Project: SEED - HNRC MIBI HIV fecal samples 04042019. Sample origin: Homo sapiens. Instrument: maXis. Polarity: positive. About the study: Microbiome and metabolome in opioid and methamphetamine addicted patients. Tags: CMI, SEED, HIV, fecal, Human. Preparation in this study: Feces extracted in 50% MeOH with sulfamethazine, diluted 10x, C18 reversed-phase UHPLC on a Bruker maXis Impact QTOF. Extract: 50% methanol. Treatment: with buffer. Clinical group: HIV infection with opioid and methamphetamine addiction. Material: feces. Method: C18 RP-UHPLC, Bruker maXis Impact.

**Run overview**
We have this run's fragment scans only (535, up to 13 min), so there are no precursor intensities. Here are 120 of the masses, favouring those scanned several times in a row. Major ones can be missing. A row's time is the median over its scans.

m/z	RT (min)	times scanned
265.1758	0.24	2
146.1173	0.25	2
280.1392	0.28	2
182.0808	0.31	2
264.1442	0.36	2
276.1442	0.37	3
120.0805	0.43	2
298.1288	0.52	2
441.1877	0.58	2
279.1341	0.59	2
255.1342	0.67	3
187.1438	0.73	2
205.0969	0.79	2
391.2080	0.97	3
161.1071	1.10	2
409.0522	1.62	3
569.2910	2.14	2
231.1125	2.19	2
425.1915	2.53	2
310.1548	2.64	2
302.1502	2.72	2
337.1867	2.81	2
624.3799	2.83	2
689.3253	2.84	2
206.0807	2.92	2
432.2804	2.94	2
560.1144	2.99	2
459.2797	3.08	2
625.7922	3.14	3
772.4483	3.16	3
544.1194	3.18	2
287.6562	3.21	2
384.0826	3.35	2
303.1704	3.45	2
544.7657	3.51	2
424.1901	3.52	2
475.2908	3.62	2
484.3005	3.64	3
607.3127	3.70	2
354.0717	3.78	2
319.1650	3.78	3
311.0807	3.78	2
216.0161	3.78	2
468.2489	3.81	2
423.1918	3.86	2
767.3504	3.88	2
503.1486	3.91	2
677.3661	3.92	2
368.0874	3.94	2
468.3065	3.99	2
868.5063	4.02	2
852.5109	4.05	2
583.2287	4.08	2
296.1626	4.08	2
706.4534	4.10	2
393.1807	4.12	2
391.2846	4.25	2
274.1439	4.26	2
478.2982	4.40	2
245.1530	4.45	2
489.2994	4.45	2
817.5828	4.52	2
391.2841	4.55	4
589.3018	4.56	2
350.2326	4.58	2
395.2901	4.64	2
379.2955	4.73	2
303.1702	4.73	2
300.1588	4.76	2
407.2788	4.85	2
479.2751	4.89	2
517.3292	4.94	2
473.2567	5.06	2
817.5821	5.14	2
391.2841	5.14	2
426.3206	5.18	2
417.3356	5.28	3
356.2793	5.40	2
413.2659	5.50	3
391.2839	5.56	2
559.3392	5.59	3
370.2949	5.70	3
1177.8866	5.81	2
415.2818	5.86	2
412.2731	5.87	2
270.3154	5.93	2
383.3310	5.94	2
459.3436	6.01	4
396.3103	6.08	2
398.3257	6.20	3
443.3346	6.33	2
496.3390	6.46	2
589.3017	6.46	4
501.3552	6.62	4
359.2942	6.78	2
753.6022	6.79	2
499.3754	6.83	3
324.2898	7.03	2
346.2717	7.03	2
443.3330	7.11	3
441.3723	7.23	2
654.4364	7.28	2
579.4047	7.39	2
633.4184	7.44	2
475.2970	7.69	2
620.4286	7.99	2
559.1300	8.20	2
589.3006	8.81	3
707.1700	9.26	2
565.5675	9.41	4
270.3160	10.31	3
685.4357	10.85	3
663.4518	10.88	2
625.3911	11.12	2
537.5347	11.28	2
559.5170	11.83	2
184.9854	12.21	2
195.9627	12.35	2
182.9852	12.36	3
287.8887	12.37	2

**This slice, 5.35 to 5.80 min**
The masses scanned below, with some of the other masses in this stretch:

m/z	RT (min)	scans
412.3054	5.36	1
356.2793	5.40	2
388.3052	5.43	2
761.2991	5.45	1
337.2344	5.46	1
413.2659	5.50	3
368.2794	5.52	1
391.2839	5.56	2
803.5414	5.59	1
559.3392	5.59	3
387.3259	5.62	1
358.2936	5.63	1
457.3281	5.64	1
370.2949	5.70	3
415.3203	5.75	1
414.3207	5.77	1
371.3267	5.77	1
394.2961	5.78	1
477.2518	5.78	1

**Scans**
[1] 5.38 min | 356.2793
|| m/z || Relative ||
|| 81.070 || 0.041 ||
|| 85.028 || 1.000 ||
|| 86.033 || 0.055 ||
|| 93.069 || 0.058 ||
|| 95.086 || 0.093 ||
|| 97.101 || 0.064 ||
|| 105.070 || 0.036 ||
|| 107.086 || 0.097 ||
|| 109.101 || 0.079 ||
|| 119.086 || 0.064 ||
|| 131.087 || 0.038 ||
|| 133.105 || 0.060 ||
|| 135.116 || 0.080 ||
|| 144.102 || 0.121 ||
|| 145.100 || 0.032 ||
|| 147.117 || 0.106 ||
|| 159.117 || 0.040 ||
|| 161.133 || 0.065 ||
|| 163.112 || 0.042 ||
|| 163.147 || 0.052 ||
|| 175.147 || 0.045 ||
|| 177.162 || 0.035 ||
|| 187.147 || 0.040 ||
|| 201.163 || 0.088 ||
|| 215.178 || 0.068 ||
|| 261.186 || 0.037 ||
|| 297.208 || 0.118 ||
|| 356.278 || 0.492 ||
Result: The ion is C20H38NO4+.
Peak assignments:
356.278 precursor
175.147 C13H19+
163.147 C12H19+
163.112 C11H15O+
161.133 C12H17+
159.117 C12H15+
147.117 C11H15+
144.102 C7H14NO2+
135.116 C10H15+
119.086 C9H11+
109.101 C8H13+
107.086 C8H11+
97.101 C7H13+
95.086 C7H11+
93.069 C7H9+
85.028 C4H5O2+
81.070 C6H9+

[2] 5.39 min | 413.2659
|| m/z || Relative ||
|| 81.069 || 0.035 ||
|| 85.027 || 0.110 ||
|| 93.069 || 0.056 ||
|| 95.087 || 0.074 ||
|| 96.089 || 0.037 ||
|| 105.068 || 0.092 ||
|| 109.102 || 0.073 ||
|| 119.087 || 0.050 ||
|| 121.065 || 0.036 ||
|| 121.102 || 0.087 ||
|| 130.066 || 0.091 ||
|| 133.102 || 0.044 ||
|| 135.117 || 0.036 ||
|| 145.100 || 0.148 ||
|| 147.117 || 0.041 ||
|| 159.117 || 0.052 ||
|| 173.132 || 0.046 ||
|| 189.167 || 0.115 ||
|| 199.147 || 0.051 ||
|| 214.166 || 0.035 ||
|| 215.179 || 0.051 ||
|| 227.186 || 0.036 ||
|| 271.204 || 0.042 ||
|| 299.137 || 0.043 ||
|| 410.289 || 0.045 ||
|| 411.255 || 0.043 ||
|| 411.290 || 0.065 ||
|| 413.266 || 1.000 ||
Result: Tentative composition C24H38NaO4+.

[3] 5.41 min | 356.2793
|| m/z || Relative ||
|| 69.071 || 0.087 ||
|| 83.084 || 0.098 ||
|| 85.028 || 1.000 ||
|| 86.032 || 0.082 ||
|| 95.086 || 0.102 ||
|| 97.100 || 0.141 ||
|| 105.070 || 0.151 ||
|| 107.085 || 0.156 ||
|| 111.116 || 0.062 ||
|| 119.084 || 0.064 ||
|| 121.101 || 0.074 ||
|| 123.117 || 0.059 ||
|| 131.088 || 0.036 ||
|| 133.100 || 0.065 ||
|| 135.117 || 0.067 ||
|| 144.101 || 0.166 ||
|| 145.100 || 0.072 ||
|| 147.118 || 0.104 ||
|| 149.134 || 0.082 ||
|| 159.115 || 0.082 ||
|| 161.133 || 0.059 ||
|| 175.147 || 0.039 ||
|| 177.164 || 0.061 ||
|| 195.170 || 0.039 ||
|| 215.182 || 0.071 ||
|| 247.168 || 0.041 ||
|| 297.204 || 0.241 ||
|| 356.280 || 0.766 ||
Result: Lipid: CAR 13:1 (C20H37NO4, [M+H]+). Double-bond position and branching are not determined.
Peak assignments:
356.280 precursor
297.204 C17H29O4+ loss of C3H9N
177.164 C13H21+
145.100 C11H13+
144.101 C7H14NO2+
135.117 C10H15+
133.100 C10H13+
123.117 C9H15+
121.101 C9H13+
111.116 C8H15+
107.085 C8H11+
105.070 C8H9+
97.100 C7H13+
85.028 C4H5O2+

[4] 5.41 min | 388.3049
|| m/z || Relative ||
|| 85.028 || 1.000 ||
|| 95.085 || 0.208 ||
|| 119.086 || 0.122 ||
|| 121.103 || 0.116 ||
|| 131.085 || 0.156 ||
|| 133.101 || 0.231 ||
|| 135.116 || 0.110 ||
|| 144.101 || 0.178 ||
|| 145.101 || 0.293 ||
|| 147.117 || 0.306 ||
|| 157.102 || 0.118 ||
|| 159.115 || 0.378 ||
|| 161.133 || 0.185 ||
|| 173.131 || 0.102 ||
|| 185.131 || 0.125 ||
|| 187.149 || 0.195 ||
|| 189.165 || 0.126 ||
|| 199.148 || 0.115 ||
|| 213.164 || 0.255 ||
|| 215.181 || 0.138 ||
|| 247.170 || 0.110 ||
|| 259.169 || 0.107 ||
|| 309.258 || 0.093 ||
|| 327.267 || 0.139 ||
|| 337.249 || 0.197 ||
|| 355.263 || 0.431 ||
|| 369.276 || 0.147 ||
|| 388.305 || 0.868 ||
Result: CAR 14:0;O, C21H41NO5, [M+H]+; acylcarnitine by its class-specific fragments.
Peak assignments:
388.305 precursor
213.164 C16H21+
199.148 C15H19+
185.131 C14H17+
173.131 C13H17+
159.115 C12H15+
157.102 C12H13+
147.117 C11H15+
145.101 C11H13+
144.101 C7H14NO2+
135.116 C10H15+
133.101 C10H13+
131.085 C10H11+
119.086 C9H11+
95.085 C7H11+
85.028 C4H5O2+

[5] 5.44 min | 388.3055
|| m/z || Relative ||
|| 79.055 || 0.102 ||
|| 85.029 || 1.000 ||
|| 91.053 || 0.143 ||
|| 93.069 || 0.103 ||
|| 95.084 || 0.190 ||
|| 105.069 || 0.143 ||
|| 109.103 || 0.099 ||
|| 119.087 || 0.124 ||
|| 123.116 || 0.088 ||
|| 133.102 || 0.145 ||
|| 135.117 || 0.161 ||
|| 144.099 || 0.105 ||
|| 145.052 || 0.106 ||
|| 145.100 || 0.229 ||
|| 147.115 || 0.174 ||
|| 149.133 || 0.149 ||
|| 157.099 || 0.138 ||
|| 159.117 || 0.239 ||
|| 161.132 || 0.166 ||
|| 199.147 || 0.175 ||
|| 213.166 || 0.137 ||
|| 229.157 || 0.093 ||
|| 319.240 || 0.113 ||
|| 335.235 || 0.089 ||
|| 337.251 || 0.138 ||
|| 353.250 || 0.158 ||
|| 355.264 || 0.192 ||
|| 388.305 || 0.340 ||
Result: Tentative composition C21H42NO5+.
Peak assignments:
388.305 precursor
199.147 C15H19+
161.132 C12H17+
159.117 C12H15+
149.133 C11H17+
145.100 C11H13+
135.117 C10H15+
133.102 C10H13+
123.116 C9H15+
105.069 C8H9+
93.069 C7H9+
91.053 C7H7+
85.029 C4H5O2+

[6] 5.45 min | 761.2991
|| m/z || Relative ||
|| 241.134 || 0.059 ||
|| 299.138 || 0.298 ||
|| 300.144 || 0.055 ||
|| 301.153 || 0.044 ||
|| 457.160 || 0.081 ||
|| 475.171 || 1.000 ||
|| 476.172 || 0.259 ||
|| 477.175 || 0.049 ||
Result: Likely formula C39H44N4O12 ([M+H]+, ion C39H45N4O12+).
Peak assignments:
475.171 C23H27N2O9+
457.160 C23H25N2O8+
301.153 C17H21N2O3+
299.138 C17H19N2O3+
Possible structures for C39H44N4O12 [M+H]+ (probability):
Bilirubin glucuronide, C=CC1=C(C)C(=Cc2[nH]c(Cc3[nH]c(C=C4NC(=O)C(C)=C4C=C)c(C)c3CCC(=O)O)c(CCC(=O)OC3OC(C(=O)O)C(O)C(O)C3O)c2C)NC1=O: 22%
mono(glucosyluronic acid)bilirubin, C=CC1=C(C)C(=Cc2[nH]c(Cc3[nH]c(C=C4NC(=O)C(C)=C4C=C)c(C)c3CCC(=O)OC3OC(C(=O)O)C(O)C(O)C3O)c(CCC(=O)O)c2C)NC1=O: 13%
C=CC1=C(C)C(=Cc2[nH]c(Cc3[nH]c(C=C4NC(=O)C(C)=C4C=C)c(C)c3CCC(=O)O)c(CCC(=O)OC3C(O)OC(C(=O)O)C(O)C3O)c2C)NC1=O: 12%
C=CC1=C(C)C(=Cc2[nH]c(Cc3[nH]c(C=C4NC(=O)C(C)=C4C=C)c(C)c3CCC(=O)OC3C(O)C(O)OC(C(=O)O)C3O)c(CCC(=O)O)c2C)NC1=O: 4%
C=CC1=C(C)C(=Cc2[nH]c(Cc3[nH]c(C=C4NC(=O)C(C)=C4C=C)c(C)c3CCC(=O)O)c(CCC(=O)OC3C(O)C(O)OC(C(=O)O)C3O)c2C)NC1=O: 3%
other: 46%

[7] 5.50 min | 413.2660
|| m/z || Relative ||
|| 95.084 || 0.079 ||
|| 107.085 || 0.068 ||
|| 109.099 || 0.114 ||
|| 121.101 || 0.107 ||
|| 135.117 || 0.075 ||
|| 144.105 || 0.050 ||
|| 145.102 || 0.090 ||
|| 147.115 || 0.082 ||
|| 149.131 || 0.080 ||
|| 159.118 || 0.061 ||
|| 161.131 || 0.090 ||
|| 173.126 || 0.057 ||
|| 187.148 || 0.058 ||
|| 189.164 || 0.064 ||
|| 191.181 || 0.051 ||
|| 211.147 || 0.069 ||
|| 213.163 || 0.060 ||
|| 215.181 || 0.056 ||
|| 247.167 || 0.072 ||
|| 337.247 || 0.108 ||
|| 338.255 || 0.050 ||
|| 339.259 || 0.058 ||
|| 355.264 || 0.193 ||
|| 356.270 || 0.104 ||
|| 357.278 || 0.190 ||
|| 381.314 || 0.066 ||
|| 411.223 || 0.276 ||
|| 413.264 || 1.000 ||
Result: The ion is C24H38NaO4+.
Peak assignments:
413.264 precursor
356.270 C24H36O2+•
247.167 C14H24NaO2+
213.163 C16H21+
211.147 C16H19+
189.164 C14H21+
187.148 C14H19+
161.131 C12H17+
135.117 C10H15+
121.101 C9H13+
107.085 C8H11+

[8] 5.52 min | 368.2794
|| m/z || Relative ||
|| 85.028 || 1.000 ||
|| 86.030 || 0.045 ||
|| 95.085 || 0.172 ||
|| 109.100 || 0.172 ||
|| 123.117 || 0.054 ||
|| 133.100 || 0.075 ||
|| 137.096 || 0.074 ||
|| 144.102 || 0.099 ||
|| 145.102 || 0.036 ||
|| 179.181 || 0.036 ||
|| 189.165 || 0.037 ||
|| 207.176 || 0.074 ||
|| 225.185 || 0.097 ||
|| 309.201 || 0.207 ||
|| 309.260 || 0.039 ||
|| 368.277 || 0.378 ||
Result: The ion is C21H38NO4+.
Peak assignments:
368.277 precursor
225.185 C14H25O2+
144.102 C7H14NO2+
137.096 C9H13O+
133.100 C10H13+
123.117 C9H15+
109.100 C8H13+
95.085 C7H11+
85.028 C4H5O2+

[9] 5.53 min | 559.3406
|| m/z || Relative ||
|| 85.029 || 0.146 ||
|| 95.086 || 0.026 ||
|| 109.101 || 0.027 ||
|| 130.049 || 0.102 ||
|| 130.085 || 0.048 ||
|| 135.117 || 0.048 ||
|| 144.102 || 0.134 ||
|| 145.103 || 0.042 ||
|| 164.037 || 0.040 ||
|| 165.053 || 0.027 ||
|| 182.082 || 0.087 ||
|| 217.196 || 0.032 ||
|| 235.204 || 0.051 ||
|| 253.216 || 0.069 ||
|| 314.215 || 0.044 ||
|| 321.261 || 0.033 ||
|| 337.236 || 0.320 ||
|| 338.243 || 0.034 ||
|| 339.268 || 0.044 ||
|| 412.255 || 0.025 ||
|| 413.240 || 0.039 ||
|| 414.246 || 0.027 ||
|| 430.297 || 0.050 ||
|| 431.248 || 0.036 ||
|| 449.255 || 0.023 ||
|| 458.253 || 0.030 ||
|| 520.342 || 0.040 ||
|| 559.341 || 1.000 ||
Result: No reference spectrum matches. No formula scored well. Precursor loses C5H7NO3 to 430.297. Low-mass fragments fit 144.102 C7H14NO2+, 135.117 C10H15+, 130.049 C5H8NO3+, 109.101 C8H13+, 95.086 C7H11+.

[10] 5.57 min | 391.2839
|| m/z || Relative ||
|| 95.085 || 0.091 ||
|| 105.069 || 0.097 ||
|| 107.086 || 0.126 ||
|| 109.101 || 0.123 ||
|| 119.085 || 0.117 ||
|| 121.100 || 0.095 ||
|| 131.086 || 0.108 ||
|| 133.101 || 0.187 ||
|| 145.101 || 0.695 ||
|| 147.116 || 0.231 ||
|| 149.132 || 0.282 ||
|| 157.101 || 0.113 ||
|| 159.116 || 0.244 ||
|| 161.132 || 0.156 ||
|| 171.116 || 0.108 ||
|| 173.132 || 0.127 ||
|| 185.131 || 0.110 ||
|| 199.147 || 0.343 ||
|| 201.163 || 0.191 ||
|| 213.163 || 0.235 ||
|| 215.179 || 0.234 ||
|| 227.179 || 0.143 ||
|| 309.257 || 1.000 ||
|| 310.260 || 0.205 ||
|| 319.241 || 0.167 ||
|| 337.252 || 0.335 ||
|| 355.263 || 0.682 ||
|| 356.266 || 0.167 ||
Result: C24H38O4, seen as [M+H]+. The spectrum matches 12-Ketolithocholic acid, CC(CCC(=O)O)C1CCC2C3CCC4CC(O)CCC4(C)C3CC(=O)C12C (MSI level 2). Stereochemistry is not determined.
Peak assignments:
355.263 C24H35O2+ loss of 2 H2O
337.252 C24H33O+ loss of 3 H2O
319.241 C24H31+
309.257 C23H33+
227.179 C17H23+
215.179 C16H23+
213.163 C16H21+
201.163 C15H21+
199.147 C15H19+
185.131 C14H17+
173.132 C13H17+
171.116 C13H15+
161.132 C12H17+
159.116 C12H15+
157.101 C12H13+
149.132 C11H17+
147.116 C11H15+
145.101 C11H13+
133.101 C10H13+
131.086 C10H11+
121.100 C9H13+
119.085 C9H11+
109.101 C8H13+
107.086 C8H11+
105.069 C8H9+
95.085 C7H11+

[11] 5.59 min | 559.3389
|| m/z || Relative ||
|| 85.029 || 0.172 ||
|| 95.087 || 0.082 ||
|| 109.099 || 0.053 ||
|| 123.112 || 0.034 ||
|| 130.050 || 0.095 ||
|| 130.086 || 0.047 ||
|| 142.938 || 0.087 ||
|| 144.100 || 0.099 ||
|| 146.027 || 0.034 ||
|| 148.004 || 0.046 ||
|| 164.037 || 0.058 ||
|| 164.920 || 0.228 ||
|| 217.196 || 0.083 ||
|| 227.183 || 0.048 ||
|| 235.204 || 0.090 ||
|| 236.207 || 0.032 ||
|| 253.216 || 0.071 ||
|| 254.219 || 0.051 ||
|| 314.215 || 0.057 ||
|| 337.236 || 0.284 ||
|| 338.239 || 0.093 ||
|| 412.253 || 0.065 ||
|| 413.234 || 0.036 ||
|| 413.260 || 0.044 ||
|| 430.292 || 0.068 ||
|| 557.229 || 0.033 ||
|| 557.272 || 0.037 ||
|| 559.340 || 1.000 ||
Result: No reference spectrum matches. No formula scored well. Low-mass fragments fit 130.086 C6H12NO2+, 130.050 C5H8NO3+, 85.029 C4H5O2+.

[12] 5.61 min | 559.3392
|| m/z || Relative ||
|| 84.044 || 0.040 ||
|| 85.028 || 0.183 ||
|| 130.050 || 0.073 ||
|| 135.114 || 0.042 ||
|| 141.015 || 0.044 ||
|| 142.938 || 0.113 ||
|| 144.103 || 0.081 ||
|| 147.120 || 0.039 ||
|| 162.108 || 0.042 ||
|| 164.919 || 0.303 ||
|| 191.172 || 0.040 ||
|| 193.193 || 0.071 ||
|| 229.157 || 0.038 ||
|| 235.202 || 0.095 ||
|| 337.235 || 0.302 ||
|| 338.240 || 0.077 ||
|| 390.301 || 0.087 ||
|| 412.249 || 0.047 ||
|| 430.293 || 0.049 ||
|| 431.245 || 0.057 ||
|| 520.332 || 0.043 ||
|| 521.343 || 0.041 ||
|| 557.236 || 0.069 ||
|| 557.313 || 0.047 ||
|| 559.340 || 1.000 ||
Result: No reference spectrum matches. No formula scored well. Low-mass fragments fit 130.050 C5H8NO3+, 85.028 C4H5O2+, 84.044 C4H6NO+.

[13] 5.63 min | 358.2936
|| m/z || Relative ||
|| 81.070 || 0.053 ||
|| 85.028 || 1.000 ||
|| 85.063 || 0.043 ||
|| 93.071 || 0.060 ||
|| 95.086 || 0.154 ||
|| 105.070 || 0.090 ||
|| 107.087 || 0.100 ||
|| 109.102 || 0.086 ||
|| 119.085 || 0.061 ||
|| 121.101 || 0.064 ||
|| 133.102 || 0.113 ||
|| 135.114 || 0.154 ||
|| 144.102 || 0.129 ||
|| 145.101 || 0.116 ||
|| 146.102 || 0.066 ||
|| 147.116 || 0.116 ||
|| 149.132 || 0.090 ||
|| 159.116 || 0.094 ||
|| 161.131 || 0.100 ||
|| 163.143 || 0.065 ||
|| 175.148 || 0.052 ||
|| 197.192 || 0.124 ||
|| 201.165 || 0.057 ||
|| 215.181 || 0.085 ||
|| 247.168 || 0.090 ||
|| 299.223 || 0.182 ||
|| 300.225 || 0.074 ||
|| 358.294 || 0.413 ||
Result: Level 3: CAR 13:0 | C20H39NO4 | [M+H]+.
Peak assignments:
358.294 precursor
175.148 C13H19+
161.131 C12H17+
159.116 C12H15+
149.132 C11H17+
147.116 C11H15+
145.101 C11H13+
144.102 C7H14NO2+
133.102 C10H13+
121.101 C9H13+
119.085 C9H11+
105.070 C8H9+
95.086 C7H11+
85.028 C4H5O2+
81.070 C6H9+

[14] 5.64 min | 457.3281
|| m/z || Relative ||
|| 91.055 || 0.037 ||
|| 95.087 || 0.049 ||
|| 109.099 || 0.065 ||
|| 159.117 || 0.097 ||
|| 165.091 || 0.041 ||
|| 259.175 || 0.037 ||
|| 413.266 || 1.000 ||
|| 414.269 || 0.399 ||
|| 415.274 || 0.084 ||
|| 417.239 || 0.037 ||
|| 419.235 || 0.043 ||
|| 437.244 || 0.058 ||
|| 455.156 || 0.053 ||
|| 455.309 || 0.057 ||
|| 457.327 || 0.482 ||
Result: The ion is C27H46NaO4+. Another ion of the same compound would help confirm this.
Peak assignments:
457.327 precursor
413.266 C24H38NaO4+ loss of C3H8
165.091 C10H13O2+
159.117 C12H15+

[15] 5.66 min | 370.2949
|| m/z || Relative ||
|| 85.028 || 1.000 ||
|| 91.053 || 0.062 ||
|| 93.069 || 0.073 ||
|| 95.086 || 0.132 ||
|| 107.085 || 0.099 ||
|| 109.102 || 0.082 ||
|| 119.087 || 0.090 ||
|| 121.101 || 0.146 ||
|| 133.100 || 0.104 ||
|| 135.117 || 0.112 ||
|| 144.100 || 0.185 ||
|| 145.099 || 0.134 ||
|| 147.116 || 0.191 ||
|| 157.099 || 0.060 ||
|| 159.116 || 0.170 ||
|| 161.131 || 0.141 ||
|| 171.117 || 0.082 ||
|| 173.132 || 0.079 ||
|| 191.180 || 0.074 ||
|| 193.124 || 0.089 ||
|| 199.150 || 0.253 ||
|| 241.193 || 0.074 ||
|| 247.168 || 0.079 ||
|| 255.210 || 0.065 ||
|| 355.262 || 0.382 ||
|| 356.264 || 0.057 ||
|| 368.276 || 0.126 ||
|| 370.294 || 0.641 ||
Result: The ion is C21H40NO4+. A better scan would help confirm this.
Peak assignments:
370.294 precursor
255.210 C19H27+
173.132 C13H17+
159.116 C12H15+
147.116 C11H15+
135.117 C10H15+
133.100 C10H13+
121.101 C9H13+
109.102 C8H13+
107.085 C8H11+
95.086 C7H11+
93.069 C7H9+
85.028 C4H5O2+

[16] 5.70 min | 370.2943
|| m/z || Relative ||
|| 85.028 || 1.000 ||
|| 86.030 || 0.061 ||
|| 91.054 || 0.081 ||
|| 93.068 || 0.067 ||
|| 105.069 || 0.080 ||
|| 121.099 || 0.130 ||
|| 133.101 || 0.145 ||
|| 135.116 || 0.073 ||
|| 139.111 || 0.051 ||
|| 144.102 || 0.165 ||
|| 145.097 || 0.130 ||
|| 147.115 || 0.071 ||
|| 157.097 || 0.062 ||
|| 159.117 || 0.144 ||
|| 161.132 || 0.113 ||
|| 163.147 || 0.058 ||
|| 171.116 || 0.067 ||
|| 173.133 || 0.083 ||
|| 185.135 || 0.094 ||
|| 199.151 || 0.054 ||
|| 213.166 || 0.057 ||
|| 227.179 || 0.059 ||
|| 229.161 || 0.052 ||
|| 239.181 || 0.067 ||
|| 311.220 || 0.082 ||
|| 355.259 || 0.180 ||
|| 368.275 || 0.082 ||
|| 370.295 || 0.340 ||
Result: Level 3: CAR 14:1 | C21H39NO4 | [M+H]+. The chain is known only by its carbons and double bonds.
Peak assignments:
370.295 precursor
311.220 C18H31O4+ loss of C3H9N
173.133 C13H17+
171.116 C13H15+
163.147 C12H19+
161.132 C12H17+
159.117 C12H15+
144.102 C7H14NO2+
139.111 C9H15O+
135.116 C10H15+
133.101 C10H13+
105.069 C8H9+
91.054 C7H7+
85.028 C4H5O2+

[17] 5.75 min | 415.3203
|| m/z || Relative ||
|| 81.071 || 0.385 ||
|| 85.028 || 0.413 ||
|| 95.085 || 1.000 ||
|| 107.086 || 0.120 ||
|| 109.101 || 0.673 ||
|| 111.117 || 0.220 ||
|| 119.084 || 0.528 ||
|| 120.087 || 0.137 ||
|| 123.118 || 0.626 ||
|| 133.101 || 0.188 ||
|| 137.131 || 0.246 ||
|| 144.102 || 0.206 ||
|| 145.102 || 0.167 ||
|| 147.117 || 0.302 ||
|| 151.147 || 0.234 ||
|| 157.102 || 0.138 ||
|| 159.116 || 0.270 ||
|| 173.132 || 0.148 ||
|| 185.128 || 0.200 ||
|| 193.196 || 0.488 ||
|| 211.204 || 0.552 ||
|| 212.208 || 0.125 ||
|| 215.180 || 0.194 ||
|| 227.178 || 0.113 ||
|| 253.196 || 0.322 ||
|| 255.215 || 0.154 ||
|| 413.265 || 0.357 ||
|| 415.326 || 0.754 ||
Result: The ion is C27H43O3+.
Peak assignments:
227.178 C17H23+
211.204 C14H27O+
173.132 C13H17+
159.116 C12H15+
157.102 C12H13+
151.147 C11H19+
147.117 C11H15+
137.131 C10H17+
133.101 C10H13+
119.084 C9H11+
111.117 C8H15+
109.101 C8H13+
95.085 C7H11+
85.028 C4H5O2+

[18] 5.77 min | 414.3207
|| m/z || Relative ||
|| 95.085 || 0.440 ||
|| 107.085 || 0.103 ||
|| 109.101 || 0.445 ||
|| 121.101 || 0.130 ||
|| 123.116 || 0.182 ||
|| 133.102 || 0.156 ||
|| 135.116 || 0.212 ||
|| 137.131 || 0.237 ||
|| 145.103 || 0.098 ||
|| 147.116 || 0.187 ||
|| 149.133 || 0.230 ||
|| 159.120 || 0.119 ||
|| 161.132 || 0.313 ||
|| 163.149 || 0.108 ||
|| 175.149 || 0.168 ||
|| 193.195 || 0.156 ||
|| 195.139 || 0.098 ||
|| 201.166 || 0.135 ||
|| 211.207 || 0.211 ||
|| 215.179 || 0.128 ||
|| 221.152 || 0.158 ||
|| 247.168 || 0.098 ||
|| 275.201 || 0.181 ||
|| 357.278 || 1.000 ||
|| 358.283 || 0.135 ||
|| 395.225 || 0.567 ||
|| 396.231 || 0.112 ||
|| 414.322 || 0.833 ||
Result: The ion is C23H44NO5+. A better scan would help confirm this.
Peak assignments:
414.322 precursor
221.152 C14H21O2+
215.179 C16H23+
193.195 C14H25+
163.149 C12H19+
161.132 C12H17+
149.133 C11H17+
147.116 C11H15+
137.131 C10H17+
135.116 C10H15+
123.116 C9H15+
121.101 C9H13+
109.101 C8H13+
107.085 C8H11+
95.085 C7H11+

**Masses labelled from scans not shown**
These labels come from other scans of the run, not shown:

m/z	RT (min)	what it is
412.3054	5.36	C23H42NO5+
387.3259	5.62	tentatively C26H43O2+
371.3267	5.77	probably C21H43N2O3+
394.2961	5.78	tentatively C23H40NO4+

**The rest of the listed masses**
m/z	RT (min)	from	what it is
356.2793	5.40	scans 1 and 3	CAR 13:1, C20H37NO4 [M+H]+
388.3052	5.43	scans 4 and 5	CAR 14:0;O, C21H41NO5 [M+H]+
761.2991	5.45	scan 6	probably C39H44N4O12 [M+H]+
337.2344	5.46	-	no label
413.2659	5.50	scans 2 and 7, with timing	probably [M+Na]+ of the molecule that gives 391.2839 (putatively 12-Ketolithocholic acid)
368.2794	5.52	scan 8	C21H38NO4+
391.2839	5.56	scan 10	putatively 12-Ketolithocholic acid, C24H38O4 [M+H]+
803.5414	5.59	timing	probably [2M+Na]+ of the molecule that gives 391.2839 (putatively 12-Ketolithocholic acid)
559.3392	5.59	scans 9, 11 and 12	no label
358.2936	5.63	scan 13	CAR 13:0, C20H39NO4 [M+H]+
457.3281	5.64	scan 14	probably C27H46NaO4+
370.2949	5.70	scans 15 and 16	CAR 14:1, C21H39NO4 [M+H]+
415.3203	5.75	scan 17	C27H43O3+
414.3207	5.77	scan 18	probably C23H44NO5+
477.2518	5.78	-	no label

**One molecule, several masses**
- At 5.56 min, 3 masses probably come from one molecule, putatively 12-Ketolithocholic acid (C24H38O4): 391.2839 [M+H]+, 413.2659 [M+Na]+ and 803.5414 [2M+Na]+.